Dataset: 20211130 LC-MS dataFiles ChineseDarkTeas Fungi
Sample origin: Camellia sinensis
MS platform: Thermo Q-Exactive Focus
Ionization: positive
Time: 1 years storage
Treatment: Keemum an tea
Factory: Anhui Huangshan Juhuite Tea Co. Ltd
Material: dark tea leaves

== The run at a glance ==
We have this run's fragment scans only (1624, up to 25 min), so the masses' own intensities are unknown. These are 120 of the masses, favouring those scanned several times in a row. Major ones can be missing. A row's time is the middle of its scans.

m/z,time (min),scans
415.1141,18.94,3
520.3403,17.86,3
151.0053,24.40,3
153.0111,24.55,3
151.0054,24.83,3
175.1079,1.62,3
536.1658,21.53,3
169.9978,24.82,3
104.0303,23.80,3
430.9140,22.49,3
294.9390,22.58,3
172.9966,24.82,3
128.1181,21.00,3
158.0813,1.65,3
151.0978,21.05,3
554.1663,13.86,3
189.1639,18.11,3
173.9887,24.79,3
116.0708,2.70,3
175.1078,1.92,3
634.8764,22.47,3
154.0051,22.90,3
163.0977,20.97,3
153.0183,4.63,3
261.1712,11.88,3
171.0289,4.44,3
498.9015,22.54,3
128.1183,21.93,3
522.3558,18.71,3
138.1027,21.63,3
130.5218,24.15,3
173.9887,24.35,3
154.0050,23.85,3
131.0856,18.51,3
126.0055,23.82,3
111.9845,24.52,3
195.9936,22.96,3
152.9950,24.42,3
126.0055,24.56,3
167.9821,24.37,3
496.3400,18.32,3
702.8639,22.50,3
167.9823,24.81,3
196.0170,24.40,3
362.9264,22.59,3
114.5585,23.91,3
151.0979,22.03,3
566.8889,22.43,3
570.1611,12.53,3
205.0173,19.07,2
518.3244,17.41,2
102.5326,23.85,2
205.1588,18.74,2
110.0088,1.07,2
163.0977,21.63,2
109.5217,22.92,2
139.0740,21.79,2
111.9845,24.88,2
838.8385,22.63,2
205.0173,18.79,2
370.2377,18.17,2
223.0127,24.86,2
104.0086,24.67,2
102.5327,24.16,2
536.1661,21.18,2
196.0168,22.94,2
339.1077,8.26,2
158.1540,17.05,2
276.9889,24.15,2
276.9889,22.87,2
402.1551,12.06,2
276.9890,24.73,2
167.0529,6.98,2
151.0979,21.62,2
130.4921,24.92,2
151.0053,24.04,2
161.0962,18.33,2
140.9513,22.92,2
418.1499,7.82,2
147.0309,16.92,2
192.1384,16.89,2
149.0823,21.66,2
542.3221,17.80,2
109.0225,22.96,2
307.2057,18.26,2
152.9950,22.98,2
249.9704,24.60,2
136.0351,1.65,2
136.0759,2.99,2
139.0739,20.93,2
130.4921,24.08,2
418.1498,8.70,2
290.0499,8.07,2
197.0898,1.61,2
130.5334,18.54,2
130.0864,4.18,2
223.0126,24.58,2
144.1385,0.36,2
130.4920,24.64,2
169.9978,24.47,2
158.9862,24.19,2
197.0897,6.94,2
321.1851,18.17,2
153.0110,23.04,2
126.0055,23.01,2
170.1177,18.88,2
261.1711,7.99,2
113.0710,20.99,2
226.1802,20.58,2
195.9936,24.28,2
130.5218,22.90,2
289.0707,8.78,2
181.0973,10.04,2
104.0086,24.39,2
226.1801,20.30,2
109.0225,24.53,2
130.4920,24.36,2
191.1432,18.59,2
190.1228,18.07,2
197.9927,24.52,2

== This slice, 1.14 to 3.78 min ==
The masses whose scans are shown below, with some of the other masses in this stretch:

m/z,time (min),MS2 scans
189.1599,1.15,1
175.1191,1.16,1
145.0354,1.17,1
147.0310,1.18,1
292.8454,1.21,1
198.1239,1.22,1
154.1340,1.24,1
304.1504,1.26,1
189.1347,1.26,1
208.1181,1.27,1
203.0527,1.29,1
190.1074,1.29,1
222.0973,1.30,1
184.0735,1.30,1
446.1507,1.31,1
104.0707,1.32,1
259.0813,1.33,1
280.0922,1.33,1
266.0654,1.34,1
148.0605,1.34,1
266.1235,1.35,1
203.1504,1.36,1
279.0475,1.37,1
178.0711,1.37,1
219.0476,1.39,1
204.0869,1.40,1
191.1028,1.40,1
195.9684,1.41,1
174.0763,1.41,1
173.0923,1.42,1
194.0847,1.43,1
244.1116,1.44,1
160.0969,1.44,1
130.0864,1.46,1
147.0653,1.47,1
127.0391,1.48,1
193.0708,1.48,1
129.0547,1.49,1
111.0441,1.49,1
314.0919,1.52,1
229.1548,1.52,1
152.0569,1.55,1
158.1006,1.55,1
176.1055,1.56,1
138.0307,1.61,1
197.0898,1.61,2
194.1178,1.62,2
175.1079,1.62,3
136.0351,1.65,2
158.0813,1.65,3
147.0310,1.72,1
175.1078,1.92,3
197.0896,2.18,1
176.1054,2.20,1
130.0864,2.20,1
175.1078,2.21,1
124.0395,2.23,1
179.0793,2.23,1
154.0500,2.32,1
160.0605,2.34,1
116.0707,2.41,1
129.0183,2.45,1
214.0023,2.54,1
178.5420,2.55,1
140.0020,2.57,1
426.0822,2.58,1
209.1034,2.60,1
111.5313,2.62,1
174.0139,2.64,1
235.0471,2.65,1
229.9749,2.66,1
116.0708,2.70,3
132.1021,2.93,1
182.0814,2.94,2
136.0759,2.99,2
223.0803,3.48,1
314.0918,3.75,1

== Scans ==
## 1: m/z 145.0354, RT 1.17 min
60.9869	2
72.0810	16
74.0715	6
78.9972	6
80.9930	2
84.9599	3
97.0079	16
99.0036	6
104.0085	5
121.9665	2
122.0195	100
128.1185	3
No annotation.

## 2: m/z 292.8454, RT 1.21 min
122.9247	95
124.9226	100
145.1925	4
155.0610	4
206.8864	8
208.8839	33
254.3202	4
Reads as inorganic or metal-containing ion.

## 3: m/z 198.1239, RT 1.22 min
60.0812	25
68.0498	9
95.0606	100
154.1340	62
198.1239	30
Likely Hercynine, C[N+](C)(C)C(Cc1cnc[nH]1)C(=O)[O-] (C9H15N3O2, [M+H]+). Likely class: Carboxylic acids and derivatives.
Peak assignments: 60.0812: C3H10N+ protonated trimethylamine; 68.0498: C4H6N+ (loss of C5H10N2O2); 95.0606: C5H7N2+ (loss of C4H9NO2); 154.1340: C8H16N3+ (loss of CO2); 198.1239: precursor
Structure candidates for C9H15N3O2 [M+H]+, most likely first: Hercynine, C[N+](C)(C)C(Cc1cnc[nH]1)C(=O)[O-]: 0.71; none of these: 0.29

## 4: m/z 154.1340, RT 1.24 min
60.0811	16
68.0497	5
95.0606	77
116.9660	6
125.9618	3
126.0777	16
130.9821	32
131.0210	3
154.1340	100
C8H16N3+; most likely C8H15N3 as [M+H]+. No structure assigned. A better scan would help confirm this.
Peak assignments: 60.0811: C3H10N+ (loss of C5H6N2); 68.0497: C4H6N+ (loss of C4H10N2); 95.0606: C5H7N2+ (loss of C3H9N); 154.1340: precursor

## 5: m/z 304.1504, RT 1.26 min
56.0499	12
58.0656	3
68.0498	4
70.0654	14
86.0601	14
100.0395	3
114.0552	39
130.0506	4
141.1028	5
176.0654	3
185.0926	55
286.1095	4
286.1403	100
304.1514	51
Likely Nicotianamine, NC(CCNC(CCN1CCC1C(=O)O)C(=O)O)C(=O)O (C12H21N3O6, [M+H]+).
Peak assignments: 56.0499: C3H6N+; 68.0498: C4H6N+; 70.0654: C4H8N+; 86.0601: C4H8NO+; 114.0552: C5H8NO2+ (*CN1CCC1C(=O)O); 141.1028: C7H13N2O+ (loss of C5H9NO5); 185.0926: C8H13N2O3+ (loss of C4H9NO3); 286.1403: C12H20N3O5+ (loss of H2O); 304.1514: precursor
Structure candidates for C12H21N3O6 [M+H]+, most likely first: Nicotianamine, NC(CCNC(CCN1CCC1C(=O)O)C(=O)O)C(=O)O: 0.72; none of these: 0.28

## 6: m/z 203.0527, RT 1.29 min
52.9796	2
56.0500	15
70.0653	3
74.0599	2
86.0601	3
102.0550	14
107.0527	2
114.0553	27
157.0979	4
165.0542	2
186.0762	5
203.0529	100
Ion formula probably C6H12NaO6+. A better scan would help confirm this.

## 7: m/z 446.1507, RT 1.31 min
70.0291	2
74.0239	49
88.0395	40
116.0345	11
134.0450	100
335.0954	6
Low-mass fragments fit 116.0345 C4H6NO3+, 88.0395 C3H6NO2+, 74.0239 C2H4NO2+.

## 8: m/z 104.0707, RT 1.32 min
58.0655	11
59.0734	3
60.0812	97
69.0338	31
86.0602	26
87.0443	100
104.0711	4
[M+H]+ of C4H9NO2; best candidate, uncertain: gamma-Aminobutyric acid, NCCCC(=O)O.
Peak assignments: 58.0655: C3H8N+ (loss of CH2O2); 60.0812: C3H10N+ (loss of CO2); 69.0338: C4H5O+ (loss of H2O + NH3); 86.0602: C4H8NO+ (loss of H2O); 87.0443: C4H7O2+ (loss of NH3); 104.0711: precursor
Structure candidates for C4H9NO2 [M+H]+, most likely first: gamma-Aminobutyric acid, NCCCC(=O)O: 0.58; 3-Aminobutanoic acid, CC(N)CC(=O)O: 0.04; none of these: 0.38

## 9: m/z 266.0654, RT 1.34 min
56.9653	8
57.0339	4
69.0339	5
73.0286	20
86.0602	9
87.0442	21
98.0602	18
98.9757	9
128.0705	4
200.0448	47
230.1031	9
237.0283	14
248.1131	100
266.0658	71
Low-mass fragments fit 98.0602 C5H8NO+, 87.0442 C4H7O2+, 86.0602 C4H8NO+, 73.0286 C3H5O2+, 69.0339 C4H5O+.

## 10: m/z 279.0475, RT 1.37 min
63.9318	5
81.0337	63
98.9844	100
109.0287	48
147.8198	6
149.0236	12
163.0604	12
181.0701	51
C6H16O10P+; most likely C6H15O10P as [M+H]+. No structure assigned.
Peak assignments: 81.0337: C5H5O+; 98.9844: H4O4P+ (loss of C6H12O6); 109.0287: C6H5O2+; 181.0701: C6H13O6+ (loss of H3PO4)
Structure candidates for C6H15O10P [M+H]+, most likely first: O=P(O)(O)OC(O)C(O)C(O)C(O)C(O)CO: 0.15; O=P(O)(O)OCC(O)C(O)C(O)C(O)C(O)O (in silico): 0.11; none of these: 0.74

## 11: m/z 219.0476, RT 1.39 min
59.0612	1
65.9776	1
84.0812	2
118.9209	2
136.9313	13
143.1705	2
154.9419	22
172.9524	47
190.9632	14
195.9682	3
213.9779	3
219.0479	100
Reads as inorganic or metal-containing ion.

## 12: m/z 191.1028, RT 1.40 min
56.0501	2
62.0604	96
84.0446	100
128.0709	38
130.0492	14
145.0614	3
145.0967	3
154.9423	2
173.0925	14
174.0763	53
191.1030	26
[M+H]+ of C7H14N2O4; best candidate, uncertain: n5-(2-hydroxyethyl)-l-glutamine, NC(CCC(=O)NCCO)C(=O)O.
Peak assignments: 62.0604: C2H8NO+ (loss of C5H7NO3); 84.0446: C4H6NO+ (loss of C3H9NO3); 128.0709: C6H10NO2+ (loss of CH5NO2); 130.0492: C5H8NO3+ (loss of C2H7NO); 173.0925: C7H13N2O3+ (loss of H2O); 174.0763: C7H12NO4+ (loss of NH3); 191.1030: precursor
Structure candidates for C7H14N2O4 [M+H]+, most likely first: n5-(2-hydroxyethyl)-l-glutamine, NC(CCC(=O)NCCO)C(=O)O: 0.64; 2-amino-5-(2-aminoethoxy)-5-oxopentanoic acid, NCCOC(=O)CCC(N)C(=O)O: 0.12; none of these: 0.24

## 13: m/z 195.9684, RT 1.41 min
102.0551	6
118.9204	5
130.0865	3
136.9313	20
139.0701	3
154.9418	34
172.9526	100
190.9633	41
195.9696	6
Reads as inorganic or metal-containing ion.

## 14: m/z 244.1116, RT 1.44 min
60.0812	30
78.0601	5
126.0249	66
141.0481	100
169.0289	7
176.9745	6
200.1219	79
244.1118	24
Likely S-methyl-ergothioneine, CSc1ncc(CC(C(=O)[O-])[N+](C)(C)C)[nH]1 (C10H17N3O2S, [M+H]+). Likely class: Carboxylic acids and derivatives.
Peak assignments: 60.0812: C3H10N+ protonated trimethylamine; 126.0249: C5H6N2S+•; 141.0481: C6H9N2S+ (loss of C4H9NO2); 200.1219: C9H18N3S+ (loss of CO2); 244.1118: precursor
Structure candidates for C10H17N3O2S [M+H]+, most likely first: S-methyl-ergothioneine, CSc1ncc(CC(C(=O)[O-])[N+](C)(C)C)[nH]1: 0.81; none of these: 0.19

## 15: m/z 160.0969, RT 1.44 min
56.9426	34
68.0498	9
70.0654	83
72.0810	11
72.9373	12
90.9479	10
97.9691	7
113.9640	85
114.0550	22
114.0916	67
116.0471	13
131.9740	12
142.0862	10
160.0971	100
C7H14NO3+; most likely C7H13NO3 as [M+H]+. No structure assigned.
Peak assignments: 68.0498: C4H6N+ (loss of C3H8O3); 70.0654: C4H8N+ (loss of C3H6O3); 72.0810: C4H10N+ (loss of C3H4O3); 114.0550: C5H8NO2+ (loss of C2H6O); 114.0916: C6H12NO+ (loss of CH2O2); 142.0862: C7H12NO2+ (loss of H2O); 160.0971: precursor
Structure candidates for C7H13NO3 [M+H]+, most likely first: Medicanine, O=C(O)C1CCN1CCCO: 0.42; 1-(2-hydroxyethyl)pyrrolidine-2-carboxylic acid, O=C(O)C1CCCN1CCO: 0.06; 1-(1-hydroxyethyl)pyrrolidine-2-carboxylic acid, CC(O)N1CCCC1C(=O)O: 0.05; none of these: 0.47

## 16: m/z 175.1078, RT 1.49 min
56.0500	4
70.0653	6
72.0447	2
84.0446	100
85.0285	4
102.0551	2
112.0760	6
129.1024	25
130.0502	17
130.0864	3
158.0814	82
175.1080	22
Likely Theanine, CCNC(=O)CCC(N)C(=O)O (C7H14N2O3, [M+H]+).
Peak assignments: 56.0500: C3H6N+ (loss of C4H9NO3); 70.0653: C4H8N+ (loss of C3H7NO3); 84.0446: C4H6NO+ (loss of C3H9NO2); 112.0760: C6H10NO+ (loss of CH5NO2); 129.1024: C6H13N2O+ (loss of CH2O2); 130.0502: C5H8NO3+ (loss of C2H7N); 158.0814: C7H12NO3+ (loss of NH3); 175.1080: precursor
Structure candidates for C7H14N2O3 [M+H]+, most likely first: Theanine, CCNC(=O)CCC(N)C(=O)O: 0.88; none of these: 0.12

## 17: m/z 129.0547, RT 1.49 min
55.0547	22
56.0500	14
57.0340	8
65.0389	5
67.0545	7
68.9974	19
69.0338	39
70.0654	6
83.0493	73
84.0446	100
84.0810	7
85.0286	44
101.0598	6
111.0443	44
The ion is C6H9O3+. May be an in-source fragment.
Peak assignments: 55.0547: C4H7+ (loss of C2H2O3); 57.0340: C3H5O+ (loss of C3H4O2); 65.0389: C5H5+ (loss of CH2O2 + H2O); 67.0545: C5H7+ (loss of CH2O3); 68.9974: C3HO2+ (loss of C3H8O); 69.0338: C4H5O+ (loss of C2H4O2); 83.0493: C5H7O+ (loss of CH2O2); 85.0286: C4H5O2+ (loss of C2H4O); 101.0598: C5H9O2+ (loss of CO); 111.0443: C6H7O2+ (loss of H2O)

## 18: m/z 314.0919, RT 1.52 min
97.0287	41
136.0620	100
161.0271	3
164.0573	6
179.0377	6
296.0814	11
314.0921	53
C11H16N5O4S+; most likely C11H15N5O4S as [M+H]+. No structure assigned.
Peak assignments: 97.0287: C5H5O2+; 136.0620: C5H6N5+ (loss of C6H10O4S); 164.0573: C6H6N5O+ (loss of C5H10O3S); 179.0377: C6H11O4S+ (loss of C5H5N5); 296.0814: C11H14N5O3S+ (loss of H2O); 314.0921: precursor

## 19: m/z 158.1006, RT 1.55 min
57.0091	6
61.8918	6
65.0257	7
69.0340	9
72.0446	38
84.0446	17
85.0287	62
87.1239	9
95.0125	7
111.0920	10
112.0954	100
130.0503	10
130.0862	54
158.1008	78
C7H13N2O2+; most likely C7H12N2O2 as [M+H]+. No structure assigned. What was isolated is the M+1 isotope of that ion.

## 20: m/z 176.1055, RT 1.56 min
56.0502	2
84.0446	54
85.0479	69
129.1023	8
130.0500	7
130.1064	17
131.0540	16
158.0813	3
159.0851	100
Low-mass fragments fit 84.0446 C4H6NO+.

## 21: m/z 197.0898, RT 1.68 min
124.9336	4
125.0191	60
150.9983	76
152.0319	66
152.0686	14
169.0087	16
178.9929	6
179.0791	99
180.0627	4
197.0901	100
Elutes with scan 16, and together they fit one molecule, C7H14N2O3, as [M+H]+ there and [M+Na]+ here. [M+Na]+ of C7H14N2O3; a weak lead is Theanine, CCNC(=O)CCC(N)C(=O)O or something close to it.
Peak assignments: 152.0319: C5H7NNaO3+ (loss of C2H7N); 152.0686: C6H11NNaO2+ (loss of CH3NO); 179.0791: C7H12N2NaO2+ (loss of H2O); 180.0627: C7H11NNaO3+ (loss of NH3); 197.0901: precursor
Structure candidates for C7H14N2O3 [M+Na]+, most likely first: Theanine, CCNC(=O)CCC(N)C(=O)O: 0.50; N-Alpha-Acetyl-Ornithine, CC(=O)NC(CCCN)C(=O)O: 0.04; none of these: 0.46

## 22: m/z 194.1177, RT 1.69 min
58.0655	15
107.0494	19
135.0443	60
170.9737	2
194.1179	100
[M]+ of C11H16NO2; a weak lead is (4-carboxyphenyl)methyl-trimethylazanium, C[N+](C)(C)Cc1ccc(C(=O)O)cc1 or something close to it.
Peak assignments: 58.0655: C3H8N+ (loss of C8H8O2); 107.0494: C7H7O+ (loss of C4H9NO); 135.0443: C8H7O2+ (loss of C3H9N); 194.1179: precursor
Structure candidates for C11H16NO2 [M]+, most likely first: (4-carboxyphenyl)methyl-trimethylazanium, C[N+](C)(C)Cc1ccc(C(=O)O)cc1: 0.35; (3-carboxyphenyl)methyl-trimethylazanium, C[N+](C)(C)Cc1cccc(C(=O)O)c1: 0.06; none of these: 0.59

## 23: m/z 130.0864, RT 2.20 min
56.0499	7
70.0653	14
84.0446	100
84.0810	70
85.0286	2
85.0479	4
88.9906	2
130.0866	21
[M+H]+ of C6H11NO2; best candidate, uncertain: Pipecolic acid, O=C(O)C1CCCCN1.
Peak assignments: 56.0499: C3H6N+ (loss of C3H6O2); 70.0653: C4H8N+ (loss of C2H4O2); 84.0446: C4H6NO+ (loss of C2H6O); 84.0810: C5H10N+ (loss of CH2O2); 130.0866: precursor
Structure candidates for C6H11NO2 [M+H]+, most likely first: Pipecolic acid, O=C(O)C1CCCCN1: 0.69; none of these: 0.31

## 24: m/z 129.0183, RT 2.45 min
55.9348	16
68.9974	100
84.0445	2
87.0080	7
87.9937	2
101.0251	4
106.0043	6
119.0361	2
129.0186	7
Precursor loses C2H4O2 to 68.9974. Ranked ion formulas (unconfirmed): C5H5O4+ 0.84. Assuming C5H5O4+: assigned ions: 87.0080 C3H3O3+, 68.9974 C3HO2+.

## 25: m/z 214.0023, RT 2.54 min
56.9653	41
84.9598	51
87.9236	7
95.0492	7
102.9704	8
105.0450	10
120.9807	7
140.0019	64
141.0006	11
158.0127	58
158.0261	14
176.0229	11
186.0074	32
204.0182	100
Probably not a sample metabolite as such: calcium adduct ion, CaC6H8NO5+.

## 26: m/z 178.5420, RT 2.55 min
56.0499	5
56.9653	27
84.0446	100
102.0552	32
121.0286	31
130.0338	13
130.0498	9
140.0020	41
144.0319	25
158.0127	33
No confident match or formula.

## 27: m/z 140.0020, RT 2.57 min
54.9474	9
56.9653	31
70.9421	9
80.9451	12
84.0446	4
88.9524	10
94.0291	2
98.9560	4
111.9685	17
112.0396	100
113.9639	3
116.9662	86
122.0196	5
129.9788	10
Reads as inorganic or metal-containing ion.

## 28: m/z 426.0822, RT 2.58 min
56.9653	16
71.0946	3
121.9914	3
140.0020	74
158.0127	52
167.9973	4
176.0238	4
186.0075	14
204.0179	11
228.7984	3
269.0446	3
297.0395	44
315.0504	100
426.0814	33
Reads as metal adduct ion.

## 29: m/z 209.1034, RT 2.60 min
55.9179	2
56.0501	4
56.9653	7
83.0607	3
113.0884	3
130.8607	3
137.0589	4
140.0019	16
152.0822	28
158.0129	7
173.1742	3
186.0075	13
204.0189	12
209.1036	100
C9H13N4O2+; most likely C9H12N4O2 as [M+H]+. No structure assigned.

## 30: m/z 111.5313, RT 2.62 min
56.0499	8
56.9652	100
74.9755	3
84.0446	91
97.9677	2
Not annotated.

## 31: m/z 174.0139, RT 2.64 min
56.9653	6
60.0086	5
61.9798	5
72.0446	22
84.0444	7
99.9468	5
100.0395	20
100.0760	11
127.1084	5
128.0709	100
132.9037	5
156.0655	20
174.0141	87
Unassigned.

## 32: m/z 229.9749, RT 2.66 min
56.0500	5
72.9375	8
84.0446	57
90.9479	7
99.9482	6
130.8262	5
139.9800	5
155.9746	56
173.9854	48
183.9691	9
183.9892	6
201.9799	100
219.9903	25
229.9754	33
Reads as inorganic or metal-containing ion.

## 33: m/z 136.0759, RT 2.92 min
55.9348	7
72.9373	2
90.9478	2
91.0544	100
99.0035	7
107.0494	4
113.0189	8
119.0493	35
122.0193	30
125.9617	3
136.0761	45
The ion is C8H10NO+. A better scan would help confirm this.
Peak assignments: 91.0544: C7H7+ (loss of CH3NO); 107.0494: C7H7O+ (loss of CH3N); 119.0493: C8H7O+ (loss of NH3); 136.0761: precursor

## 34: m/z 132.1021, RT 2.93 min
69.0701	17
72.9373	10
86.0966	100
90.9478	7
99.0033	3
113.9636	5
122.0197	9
[M+H]+ of C6H13NO2; a weak lead is Isoleucine, CCC(C)C(N)C(=O)O or something close to it.
Peak assignments: 69.0701: C5H9+ (loss of CH5NO2); 86.0966: C5H12N+ (loss of CH2O2)

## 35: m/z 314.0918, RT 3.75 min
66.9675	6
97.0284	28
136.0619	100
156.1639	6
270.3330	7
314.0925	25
[M+H]+ of C11H15N5O4S; a weak lead is Nc1ncnc2c1ncn2C1OC(COCS)C(O)C1O or something close to it.
Peak assignments: 97.0284: C5H5O2+; 136.0619: C5H6N5+ (loss of C6H10O4S); 314.0925: precursor
Structure candidates for C11H15N5O4S [M+H]+, most likely first: Nc1ncnc2c1ncn2C1OC(COCS)C(O)C1O: 0.40; 5'-Deoxy-5'-(methylsulfinyl)adenosine, C[S+]([O-])CC1OC(n2cnc3c(N)ncnc32)C(O)C1O: 0.10; CSOCC1OC(n2cnc3c(N)ncnc32)C(O)C1O: 0.09; Nc1ncnc2c1ncn2C1OC(CO)C(O)C1OCS: 0.03; COC1C(COS)OC(n2cnc3c(N)ncnc32)C1O: 0.03; none of these: 0.35

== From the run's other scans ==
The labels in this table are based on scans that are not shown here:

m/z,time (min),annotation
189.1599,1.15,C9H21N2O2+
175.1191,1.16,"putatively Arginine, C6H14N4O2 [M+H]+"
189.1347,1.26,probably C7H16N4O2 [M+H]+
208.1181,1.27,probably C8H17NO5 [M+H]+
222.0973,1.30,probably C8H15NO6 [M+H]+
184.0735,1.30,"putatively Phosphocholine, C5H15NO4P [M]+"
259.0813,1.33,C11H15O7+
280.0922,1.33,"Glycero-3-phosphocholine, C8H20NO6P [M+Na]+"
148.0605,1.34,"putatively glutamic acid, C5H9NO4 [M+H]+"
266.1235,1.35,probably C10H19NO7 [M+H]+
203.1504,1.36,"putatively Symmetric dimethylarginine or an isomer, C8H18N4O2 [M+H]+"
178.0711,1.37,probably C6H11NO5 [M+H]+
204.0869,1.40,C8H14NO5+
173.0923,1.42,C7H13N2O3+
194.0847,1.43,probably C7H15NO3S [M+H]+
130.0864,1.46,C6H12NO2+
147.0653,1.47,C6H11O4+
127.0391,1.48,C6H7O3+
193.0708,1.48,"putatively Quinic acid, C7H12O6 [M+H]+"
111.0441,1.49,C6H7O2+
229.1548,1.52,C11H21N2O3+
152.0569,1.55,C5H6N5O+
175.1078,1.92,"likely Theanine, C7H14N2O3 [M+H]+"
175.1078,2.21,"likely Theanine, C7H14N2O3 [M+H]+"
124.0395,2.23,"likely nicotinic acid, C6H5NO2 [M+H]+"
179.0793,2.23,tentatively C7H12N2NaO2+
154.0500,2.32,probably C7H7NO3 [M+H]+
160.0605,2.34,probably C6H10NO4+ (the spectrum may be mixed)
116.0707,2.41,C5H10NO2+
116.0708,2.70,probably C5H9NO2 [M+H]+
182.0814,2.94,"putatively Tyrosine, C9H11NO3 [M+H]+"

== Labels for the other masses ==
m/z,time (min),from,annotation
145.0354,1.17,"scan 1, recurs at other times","unknown (perhaps background, or a peak's tail)"
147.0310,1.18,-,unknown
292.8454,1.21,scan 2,probably an inorganic or metal-containing ion
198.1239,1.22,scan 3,"likely Hercynine, C9H15N3O2 [M+H]+"
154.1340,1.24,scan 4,probably C8H15N3 [M+H]+
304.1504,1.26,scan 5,"likely Nicotianamine, C12H21N3O6 [M+H]+"
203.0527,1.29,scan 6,tentatively C6H12NaO6+
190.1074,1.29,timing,probably [M+H-H2O]+ of the molecule that gives 208.1181 (C8H17NO5)
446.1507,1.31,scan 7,unknown
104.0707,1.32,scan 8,"tentatively gamma-Aminobutyric acid, C4H9NO2 [M+H]+"
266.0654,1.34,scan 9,unknown
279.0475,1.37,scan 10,probably C6H15O10P [M+H]+
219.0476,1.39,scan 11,probably an inorganic or metal-containing ion
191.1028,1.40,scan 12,"tentatively n5-(2-hydroxyethyl)-l-glutamine, C7H14N2O4 [M+H]+"
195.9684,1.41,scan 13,probably an inorganic or metal-containing ion
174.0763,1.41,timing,probably [M+H-NH3]+ of the molecule that gives 191.1028 (tentatively n5-(2-hydroxyethyl)-l-glutamine)
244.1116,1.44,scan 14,"likely S-methyl-ergothioneine, C10H17N3O2S [M+H]+"
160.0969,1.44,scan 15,probably C7H13NO3 [M+H]+
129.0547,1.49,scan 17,C6H9O3+
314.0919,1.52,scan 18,probably C11H15N5O4S [M+H]+
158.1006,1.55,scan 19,perhaps an isotope peak of C7H13N2O2+
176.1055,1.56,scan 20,unknown
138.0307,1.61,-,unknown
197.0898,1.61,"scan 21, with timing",probably [M+Na]+ of the molecule that gives 175.1079 (likely Theanine)
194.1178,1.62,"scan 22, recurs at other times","tentatively (4-carboxyphenyl)methyl-trimethylazanium or an isomer, C11H16NO2 [M]+, usually a lab contaminant (perhaps background, or a peak's tail)"
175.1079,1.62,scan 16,"likely Theanine, C7H14N2O3 [M+H]+"
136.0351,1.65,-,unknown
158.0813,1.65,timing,probably [M+H-NH3]+ of the molecule that gives 175.1079 (likely Theanine)
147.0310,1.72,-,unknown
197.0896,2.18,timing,probably [M+Na]+ of the molecule that gives 175.1078 (likely Theanine)
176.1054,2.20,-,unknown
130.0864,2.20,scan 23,"tentatively Pipecolic acid, C6H11NO2 [M+H]+"
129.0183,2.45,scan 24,unknown
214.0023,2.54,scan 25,probably a calcium adduct ion
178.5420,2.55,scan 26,unknown
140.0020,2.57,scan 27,probably an inorganic or metal-containing ion
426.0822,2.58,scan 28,probably a metal adduct ion
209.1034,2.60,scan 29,probably C9H12N4O2 [M+H]+
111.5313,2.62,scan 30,unknown
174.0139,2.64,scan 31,unknown
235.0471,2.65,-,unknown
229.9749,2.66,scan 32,probably an inorganic or metal-containing ion
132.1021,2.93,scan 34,"tentatively Isoleucine or an isomer, C6H13NO2 [M+H]+"
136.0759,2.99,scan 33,probably C8H10NO+
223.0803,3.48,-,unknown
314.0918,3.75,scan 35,"tentatively Nc1ncnc2c1ncn2C1OC(COCS)C(O)C1O or an isomer, C11H15N5O4S [M+H]+"

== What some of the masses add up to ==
- At 1.27 min, 2 masses probably come from one molecule, C8H17NO5: 208.1181 [M+H]+ and 190.1074 [M+H-H2O]+.
- At 1.40 min, 2 masses probably come from one molecule, tentatively n5-(2-hydroxyethyl)-l-glutamine (C7H14N2O4): 191.1028 [M+H]+ and 174.0763 [M+H-NH3]+.
- At 1.62 min, 3 masses probably come from one molecule, likely Theanine (C7H14N2O3): 175.1079 [M+H]+, 197.0898 [M+Na]+ and 158.0813 [M+H-NH3]+.
- At 2.21 min, 2 masses probably come from one molecule, likely Theanine (C7H14N2O3): 175.1078 [M+H]+ and 197.0896 [M+Na]+.